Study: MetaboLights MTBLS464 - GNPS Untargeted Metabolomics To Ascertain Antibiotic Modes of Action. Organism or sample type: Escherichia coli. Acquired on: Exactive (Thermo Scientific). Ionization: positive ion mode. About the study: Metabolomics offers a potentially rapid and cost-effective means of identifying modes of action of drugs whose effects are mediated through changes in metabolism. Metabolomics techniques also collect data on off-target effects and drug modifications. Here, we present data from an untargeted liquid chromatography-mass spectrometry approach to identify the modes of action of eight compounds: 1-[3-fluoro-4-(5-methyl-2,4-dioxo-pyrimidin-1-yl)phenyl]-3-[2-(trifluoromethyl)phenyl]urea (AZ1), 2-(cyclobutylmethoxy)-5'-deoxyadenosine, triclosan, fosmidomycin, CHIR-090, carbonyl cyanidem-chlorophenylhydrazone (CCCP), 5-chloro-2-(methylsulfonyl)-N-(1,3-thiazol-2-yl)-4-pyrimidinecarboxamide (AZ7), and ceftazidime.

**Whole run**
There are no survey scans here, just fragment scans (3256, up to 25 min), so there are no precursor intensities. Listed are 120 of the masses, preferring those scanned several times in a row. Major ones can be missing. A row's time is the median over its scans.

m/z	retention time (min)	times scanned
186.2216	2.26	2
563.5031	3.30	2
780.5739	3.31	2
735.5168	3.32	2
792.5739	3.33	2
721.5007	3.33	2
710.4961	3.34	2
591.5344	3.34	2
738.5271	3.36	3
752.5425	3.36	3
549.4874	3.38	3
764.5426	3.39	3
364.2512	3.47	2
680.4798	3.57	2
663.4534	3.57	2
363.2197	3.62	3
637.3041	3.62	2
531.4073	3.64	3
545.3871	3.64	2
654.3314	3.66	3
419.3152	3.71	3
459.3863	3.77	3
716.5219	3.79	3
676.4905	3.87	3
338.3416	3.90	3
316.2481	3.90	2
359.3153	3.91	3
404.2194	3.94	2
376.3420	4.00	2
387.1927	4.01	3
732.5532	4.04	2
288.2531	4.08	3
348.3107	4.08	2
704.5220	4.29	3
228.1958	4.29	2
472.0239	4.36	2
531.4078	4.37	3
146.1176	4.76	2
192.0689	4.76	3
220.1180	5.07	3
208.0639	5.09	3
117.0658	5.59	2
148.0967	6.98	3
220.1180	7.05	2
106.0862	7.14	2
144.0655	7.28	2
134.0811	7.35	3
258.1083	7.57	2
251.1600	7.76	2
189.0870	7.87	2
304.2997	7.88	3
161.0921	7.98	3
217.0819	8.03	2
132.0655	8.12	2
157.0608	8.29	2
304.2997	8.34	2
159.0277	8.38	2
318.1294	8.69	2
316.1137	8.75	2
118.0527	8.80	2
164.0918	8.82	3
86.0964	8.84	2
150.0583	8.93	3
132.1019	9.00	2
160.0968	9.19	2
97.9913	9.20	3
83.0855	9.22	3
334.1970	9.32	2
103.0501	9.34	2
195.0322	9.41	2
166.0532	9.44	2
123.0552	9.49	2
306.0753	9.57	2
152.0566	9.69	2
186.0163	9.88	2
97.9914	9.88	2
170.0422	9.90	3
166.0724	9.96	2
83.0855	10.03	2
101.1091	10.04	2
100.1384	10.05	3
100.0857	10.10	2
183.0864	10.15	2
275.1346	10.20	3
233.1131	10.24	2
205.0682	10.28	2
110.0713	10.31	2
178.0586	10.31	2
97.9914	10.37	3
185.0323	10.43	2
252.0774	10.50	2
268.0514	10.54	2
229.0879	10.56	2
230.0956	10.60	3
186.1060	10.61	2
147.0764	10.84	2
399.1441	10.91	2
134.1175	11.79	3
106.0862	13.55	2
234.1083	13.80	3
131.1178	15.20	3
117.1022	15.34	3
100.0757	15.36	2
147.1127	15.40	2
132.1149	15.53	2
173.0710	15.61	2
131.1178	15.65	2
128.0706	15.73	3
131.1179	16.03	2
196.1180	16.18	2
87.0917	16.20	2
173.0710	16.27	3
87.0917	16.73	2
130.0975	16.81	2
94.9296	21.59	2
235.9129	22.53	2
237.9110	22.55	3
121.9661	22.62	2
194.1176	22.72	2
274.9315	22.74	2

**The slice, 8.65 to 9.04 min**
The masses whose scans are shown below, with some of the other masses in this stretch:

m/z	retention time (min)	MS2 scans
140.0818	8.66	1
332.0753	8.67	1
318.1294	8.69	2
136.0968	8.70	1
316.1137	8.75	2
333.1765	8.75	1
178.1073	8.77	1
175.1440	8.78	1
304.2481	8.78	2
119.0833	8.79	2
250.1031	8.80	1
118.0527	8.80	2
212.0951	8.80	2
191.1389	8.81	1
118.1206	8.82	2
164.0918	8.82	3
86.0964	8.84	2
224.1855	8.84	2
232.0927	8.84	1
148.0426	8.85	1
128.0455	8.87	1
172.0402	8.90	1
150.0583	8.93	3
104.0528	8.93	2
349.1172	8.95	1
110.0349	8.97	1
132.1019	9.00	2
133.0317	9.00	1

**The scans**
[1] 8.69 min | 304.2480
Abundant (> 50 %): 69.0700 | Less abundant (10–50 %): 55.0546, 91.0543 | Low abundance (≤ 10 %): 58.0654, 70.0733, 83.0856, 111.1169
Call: The ion is C16H34NO4+. Estimated probability 1.00.
Peak assignments: m/z 55.0546 C4H7+; m/z 69.0700 C5H9+; m/z 91.0543 C7H7+; m/z 111.1169 C8H15+

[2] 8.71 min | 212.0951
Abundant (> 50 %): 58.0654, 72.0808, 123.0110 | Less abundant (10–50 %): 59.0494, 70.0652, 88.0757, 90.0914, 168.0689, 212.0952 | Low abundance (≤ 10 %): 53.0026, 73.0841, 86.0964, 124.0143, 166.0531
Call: The ion is C7H18NO4S+. Estimated probability 1.00.
Peak assignments: m/z 53.0026 C3HO+; m/z 58.0654 C3H8N+; m/z 59.0494 C3H7O+; m/z 70.0652 C4H8N+; m/z 72.0808 C4H10N+; m/z 86.0964 C5H12N+; m/z 88.0757 C4H10NO+; m/z 90.0914 C4H12NO+; m/z 123.0110 C3H7O3S+ (loss of C4H11NO); m/z 168.0689 C5H14NO3S+ (loss of C2H4O); m/z 212.0952 C7H18NO4S+ precursor

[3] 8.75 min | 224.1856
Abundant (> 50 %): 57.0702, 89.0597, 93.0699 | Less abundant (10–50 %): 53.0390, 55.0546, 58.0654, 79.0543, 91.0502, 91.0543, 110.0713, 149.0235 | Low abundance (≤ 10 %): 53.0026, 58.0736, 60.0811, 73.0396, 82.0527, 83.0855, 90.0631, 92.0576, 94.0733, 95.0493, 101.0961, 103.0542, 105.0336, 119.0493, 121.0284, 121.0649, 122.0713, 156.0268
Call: Triethylene glycol monobutyl ether, CCCCOCCOCCOCCO; C10H22O4, [M+NH4]+. No standard was run. Estimated probability 0.94.
Peak assignments: m/z 53.0390 C4H5+; m/z 55.0546 C4H7+; m/z 57.0702 C4H9+; m/z 79.0543 C6H7+; m/z 83.0855 C6H11+; m/z 89.0597 C4H9O2+; m/z 91.0543 C7H7+; m/z 93.0699 C7H9+
Chance of each structure for C10H22O4 [M+NH4]+: 0.94 Triethylene glycol monobutyl ether, CCCCOCCOCCOCCO; 0.06 something else

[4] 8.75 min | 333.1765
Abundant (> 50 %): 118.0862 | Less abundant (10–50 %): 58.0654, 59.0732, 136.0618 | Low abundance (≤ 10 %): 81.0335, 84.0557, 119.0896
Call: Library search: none. Candidate ion formulas, none certain: C13H25N4O6+, score 0.12. By mass alone: 136.0618 C5H6N5+, 118.0862 C5H12NO2+, 81.0335 C5H5O+, 58.0654 C3H8N+.

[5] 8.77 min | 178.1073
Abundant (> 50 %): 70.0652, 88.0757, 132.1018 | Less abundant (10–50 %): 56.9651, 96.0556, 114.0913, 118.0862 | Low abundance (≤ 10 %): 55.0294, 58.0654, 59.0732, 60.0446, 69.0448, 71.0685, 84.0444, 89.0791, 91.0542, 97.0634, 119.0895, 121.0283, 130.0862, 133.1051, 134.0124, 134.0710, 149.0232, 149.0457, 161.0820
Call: Likely formula C7H15NO4 ([M+H]+, ion C7H16NO4+). Estimated probability 0.99.
Peak assignments: m/z 58.0654 C3H8N+; m/z 60.0446 C2H6NO+; m/z 70.0652 C4H8N+; m/z 84.0444 C4H6NO+; m/z 88.0757 C4H10NO+ (loss of C3H6O3); m/z 114.0913 C6H12NO+ (loss of CH2O2 + H2O); m/z 118.0862 C5H12NO2+ (loss of C2H4O2); m/z 130.0862 C6H12NO2+ (loss of CH4O2); m/z 132.1018 C6H14NO2+ (loss of CH2O2)

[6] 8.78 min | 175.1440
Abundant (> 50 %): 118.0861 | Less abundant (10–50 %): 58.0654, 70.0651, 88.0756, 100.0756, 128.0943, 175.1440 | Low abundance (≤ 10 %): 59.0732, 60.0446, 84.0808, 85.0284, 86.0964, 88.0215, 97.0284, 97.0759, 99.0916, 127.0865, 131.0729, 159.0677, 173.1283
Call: The ion is C8H19N2O2+. Estimated probability 0.99.
Peak assignments: m/z 58.0654 C3H8N+; m/z 70.0651 C4H8N+; m/z 84.0808 C5H10N+ (loss of C3H9NO2); m/z 85.0284 C4H5O2+; m/z 86.0964 C5H12N+ (loss of C3H7NO2); m/z 88.0756 C4H10NO+ (loss of C4H9NO); m/z 99.0916 C5H11N2+ (loss of C3H8O2); m/z 100.0756 C5H10NO+ (loss of C3H9NO); m/z 118.0861 C5H12NO2+ (loss of C3H7N); m/z 127.0865 C6H11N2O+; m/z 175.1440 C8H19N2O2+ precursor

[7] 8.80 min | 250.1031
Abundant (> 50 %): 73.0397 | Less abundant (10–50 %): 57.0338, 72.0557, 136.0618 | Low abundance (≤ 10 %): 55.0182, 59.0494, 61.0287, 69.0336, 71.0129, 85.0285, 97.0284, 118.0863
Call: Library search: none. Candidate ion formulas, none certain: C8H16N3O6+, score 0.65. Top candidate: [M+H]+ of C8H15N3O6. Under C8H16N3O6+: assigned ions: 85.0285 C4H5O2+, 73.0397 C2H5N2O+, 71.0129 C3H3O2+, 69.0336 C4H5O+, 57.0338 C3H5O+, 55.0182 C3H3O+.

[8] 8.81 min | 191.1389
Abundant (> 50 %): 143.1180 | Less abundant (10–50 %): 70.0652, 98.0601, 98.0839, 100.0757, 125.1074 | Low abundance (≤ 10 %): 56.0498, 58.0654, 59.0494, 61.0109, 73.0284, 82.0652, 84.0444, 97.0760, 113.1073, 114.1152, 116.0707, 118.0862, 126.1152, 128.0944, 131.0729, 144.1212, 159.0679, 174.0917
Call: Likely formula C8H18N2O3 ([M+H]+, ion C8H19N2O3+). Estimated probability 0.78.
Peak assignments: m/z 56.0498 C3H6N+; m/z 59.0494 C3H7O+; m/z 70.0652 C4H8N+; m/z 82.0652 C5H8N+; m/z 97.0760 C5H9N2+; m/z 98.0601 C5H8NO+; m/z 100.0757 C5H10NO+ (loss of C3H9NO2); m/z 113.1073 C6H13N2+ (loss of C2H6O3); m/z 116.0707 C5H10NO2+ (loss of C3H9NO); m/z 118.0862 C5H12NO2+ (loss of C3H7NO); m/z 125.1074 C7H13N2+; m/z 143.1180 C7H15N2O+ (loss of CH4O2)
Chance of each structure for C8H18N2O3 [M+H]+: 0.11 [O-][N+]1(CCO)CCN(CCO)CC1 (in silico); 0.89 something else

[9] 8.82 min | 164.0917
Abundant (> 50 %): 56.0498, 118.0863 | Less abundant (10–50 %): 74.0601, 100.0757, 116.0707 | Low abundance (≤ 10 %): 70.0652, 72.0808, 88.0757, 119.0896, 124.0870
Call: Putatively Bicine (C6H13NO4, [M+H]+): O=C(O)CN(CCO)CCO.
Peak assignments: m/z 56.0498 C3H6N+; m/z 70.0652 C4H8N+ (loss of C2H6O4); m/z 72.0808 C4H10N+ (loss of C2H4O4); m/z 74.0601 C3H8NO+ (loss of C3H6O3); m/z 88.0757 C4H10NO+ (loss of C2H4O3); m/z 100.0757 C5H10NO+ (loss of CH2O2 + H2O); m/z 118.0863 C5H12NO2+ (loss of CH2O2)

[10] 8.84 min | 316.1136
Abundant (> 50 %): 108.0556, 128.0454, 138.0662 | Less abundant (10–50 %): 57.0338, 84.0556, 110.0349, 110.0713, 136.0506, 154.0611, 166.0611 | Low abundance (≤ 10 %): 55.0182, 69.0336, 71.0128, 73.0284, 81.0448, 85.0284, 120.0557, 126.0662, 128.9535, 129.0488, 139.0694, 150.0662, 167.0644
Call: Likely formula C12H17N3O7 ([M+H]+, ion C12H18N3O7+). Estimated probability 0.96.
Peak assignments: m/z 55.0182 C3H3O+; m/z 57.0338 C3H5O+; m/z 69.0336 C4H5O+; m/z 71.0128 C3H3O2+; m/z 73.0284 C3H5O2+; m/z 81.0448 C4H5N2+; m/z 84.0556 C3H6N3+; m/z 85.0284 C4H5O2+; m/z 108.0556 C5H6N3+; m/z 110.0349 C4H4N3O+; m/z 110.0713 C5H8N3+; m/z 128.0454 C4H6N3O2+; m/z 136.0506 C6H6N3O+; m/z 138.0662 C6H8N3O+; m/z 150.0662 C7H8N3O+; m/z 154.0611 C6H8N3O2+; m/z 166.0611 C7H8N3O2+

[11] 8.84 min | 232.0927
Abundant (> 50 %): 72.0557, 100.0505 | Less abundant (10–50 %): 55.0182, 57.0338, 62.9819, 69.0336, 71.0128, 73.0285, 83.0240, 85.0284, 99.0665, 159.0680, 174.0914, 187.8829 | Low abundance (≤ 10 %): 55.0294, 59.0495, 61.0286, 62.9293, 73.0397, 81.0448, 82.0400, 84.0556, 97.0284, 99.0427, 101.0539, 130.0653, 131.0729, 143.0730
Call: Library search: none. Candidate ion formulas, none certain: C8H14N3O5+, score 0.53. Top candidate: [M+H]+ of C8H13N3O5. Under C8H14N3O5+: fragment formulas: 100.0505 C3H6N3O+, 97.0284 C5H5O2+, 85.0284 C4H5O2+, 84.0556 C3H6N3+, 83.0240 C3H3N2O+, 82.0400 C3H4N3+, 81.0448 C4H5N2+, 73.0397 C2H5N2O+, 73.0285 C3H5O2+, 71.0128 C3H3O2+, 69.0336 C4H5O+, 61.0286 C2H5O2+, 57.0338 C3H5O+, 55.0294 C2H3N2+, 55.0182 C3H3O+. Precursor loses C5H8O4 to 100.0505.

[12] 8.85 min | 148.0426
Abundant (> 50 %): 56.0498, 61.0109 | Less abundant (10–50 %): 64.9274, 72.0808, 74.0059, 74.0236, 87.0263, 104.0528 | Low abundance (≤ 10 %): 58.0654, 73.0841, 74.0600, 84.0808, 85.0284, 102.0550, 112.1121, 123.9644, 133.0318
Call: The ion is C5H10NO2S+. Estimated probability 0.91.
Peak assignments: m/z 56.0498 C3H6N+ (loss of C2H4O2S); m/z 58.0654 C3H8N+ (loss of C2H2O2S); m/z 61.0109 C2H5S+ (loss of C3H5NO2); m/z 72.0808 C4H10N+ (loss of CO2S); m/z 74.0059 C2H4NS+ (loss of C3H6O2); m/z 74.0236 C2H4NO2+ (loss of C3H6S); m/z 74.0600 C3H8NO+ (loss of C2H2OS); m/z 84.0808 C5H10N+ (loss of O2S); m/z 87.0263 C4H7S+ (loss of CH3NO2); m/z 102.0550 C4H8NO2+ (loss of CH2S); m/z 104.0528 C4H10NS+ (loss of CO2)
Chance of each structure for C5H11NO3S [M+H-H2O]+: 0.10 Methionine sulfoxide, C[S+]([O-])CCC(N)C(=O)O; 0.06 [(1S)-1-carboxy-3-methylsulfanylpropyl]-oxidoazanium, CSCCC([NH2+][O-])C(=O)O; 0.06 2-amino-4-methylsulfanylbutaneperoxoic acid, CSCCC(N)C(=O)OO; 0.78 something else

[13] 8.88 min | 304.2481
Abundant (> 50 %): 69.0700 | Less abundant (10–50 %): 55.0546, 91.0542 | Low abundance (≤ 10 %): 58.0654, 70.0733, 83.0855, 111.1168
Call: The ion is C16H34NO4+. Estimated probability 1.00.
Peak assignments: m/z 55.0546 C4H7+; m/z 69.0700 C5H9+; m/z 83.0855 C6H11+; m/z 91.0542 C7H7+; m/z 111.1168 C8H15+

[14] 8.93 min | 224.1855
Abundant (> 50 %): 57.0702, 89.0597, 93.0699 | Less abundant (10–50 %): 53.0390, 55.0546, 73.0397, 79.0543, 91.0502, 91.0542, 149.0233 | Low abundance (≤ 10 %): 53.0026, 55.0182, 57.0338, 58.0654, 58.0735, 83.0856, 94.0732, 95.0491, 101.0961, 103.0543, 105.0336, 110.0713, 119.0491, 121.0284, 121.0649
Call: Triethylene glycol monobutyl ether, CCCCOCCOCCOCCO; C10H22O4, [M+NH4]+. No standard was run. Estimated probability 0.94. Likely class: Organooxygen compounds.
Peak assignments: m/z 53.0026 C3HO+; m/z 53.0390 C4H5+; m/z 55.0546 C4H7+; m/z 57.0702 C4H9+; m/z 79.0543 C6H7+; m/z 83.0856 C6H11+; m/z 89.0597 C4H9O2+; m/z 91.0542 C7H7+; m/z 93.0699 C7H9+; m/z 95.0491 C6H7O+
Chance of each structure for C10H22O4 [M+NH4]+: 0.94 Triethylene glycol monobutyl ether, CCCCOCCOCCOCCO; 0.06 something else

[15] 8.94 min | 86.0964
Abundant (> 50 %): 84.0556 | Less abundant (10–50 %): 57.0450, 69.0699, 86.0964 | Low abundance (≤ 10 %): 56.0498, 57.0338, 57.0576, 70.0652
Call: Tentative composition C5H12N+. Much of the strong signal is not assigned to this ion.

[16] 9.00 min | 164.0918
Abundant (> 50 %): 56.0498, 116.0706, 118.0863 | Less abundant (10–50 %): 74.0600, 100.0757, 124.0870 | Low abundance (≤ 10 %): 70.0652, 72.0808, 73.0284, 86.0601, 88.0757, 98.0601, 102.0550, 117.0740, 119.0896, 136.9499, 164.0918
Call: Formula C6H13NO4, ion [M+H]+. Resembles Bicine (O=C(O)CN(CCO)CCO) but not peak for peak; possibly an isomer.
Peak assignments: m/z 56.0498 C3H6N+; m/z 70.0652 C4H8N+ (loss of C2H6O4); m/z 72.0808 C4H10N+ (loss of C2H4O4); m/z 74.0600 C3H8NO+ (loss of C3H6O3); m/z 88.0757 C4H10NO+ (loss of C2H4O3); m/z 100.0757 C5H10NO+ (loss of CH2O2 + H2O); m/z 102.0550 C4H8NO2+ (loss of C2H6O2); m/z 118.0863 C5H12NO2+ (loss of CH2O2); m/z 164.0918 C6H14NO4+ precursor

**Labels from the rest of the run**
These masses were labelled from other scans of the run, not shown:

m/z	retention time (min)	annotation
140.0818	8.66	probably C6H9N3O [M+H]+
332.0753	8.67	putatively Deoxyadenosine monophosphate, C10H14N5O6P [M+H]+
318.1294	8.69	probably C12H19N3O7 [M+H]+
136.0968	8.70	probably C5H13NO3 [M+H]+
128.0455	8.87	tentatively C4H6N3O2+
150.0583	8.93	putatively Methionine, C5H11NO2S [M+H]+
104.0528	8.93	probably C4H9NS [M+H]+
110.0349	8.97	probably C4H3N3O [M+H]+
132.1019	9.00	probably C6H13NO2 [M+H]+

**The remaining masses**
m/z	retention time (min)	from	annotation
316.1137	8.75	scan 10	probably C12H17N3O7 [M+H]+
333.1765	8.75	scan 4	unknown
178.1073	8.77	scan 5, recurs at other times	probably C7H15NO4 [M+H]+ (perhaps background, or a peak's tail)
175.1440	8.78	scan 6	C8H19N2O2+
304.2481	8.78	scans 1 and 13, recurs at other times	C16H34NO4+ (perhaps background, or a peak's tail)
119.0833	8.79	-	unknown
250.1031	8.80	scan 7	unknown
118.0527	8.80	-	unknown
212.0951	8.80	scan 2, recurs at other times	C7H18NO4S+ (perhaps background, or a peak's tail)
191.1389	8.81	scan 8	probably C8H18N2O3 [M+H]+
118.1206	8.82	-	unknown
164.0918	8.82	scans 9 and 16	putatively Bicine, C6H13NO4 [M+H]+, usually a lab contaminant
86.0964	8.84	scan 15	tentatively C5H12N+ (the spectrum may be mixed)
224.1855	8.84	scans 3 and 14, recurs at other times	Triethylene glycol monobutyl ether, C10H22O4 [M+NH4]+, usually a lab contaminant (perhaps background, or a peak's tail)
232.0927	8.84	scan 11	unknown
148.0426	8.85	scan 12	C5H10NO2S+
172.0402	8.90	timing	probably [M+Na]+ of the molecule that gives 150.0583 (putatively Methionine)
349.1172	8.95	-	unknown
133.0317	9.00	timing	probably [M+H-NH3]+ of the molecule that gives 150.0583 (putatively Methionine)

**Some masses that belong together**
- At 8.93 min, 3 masses probably come from one molecule, putatively Methionine (C5H11NO2S): 150.0583 [M+H]+, 172.0402 [M+Na]+ and 133.0317 [M+H-NH3]+.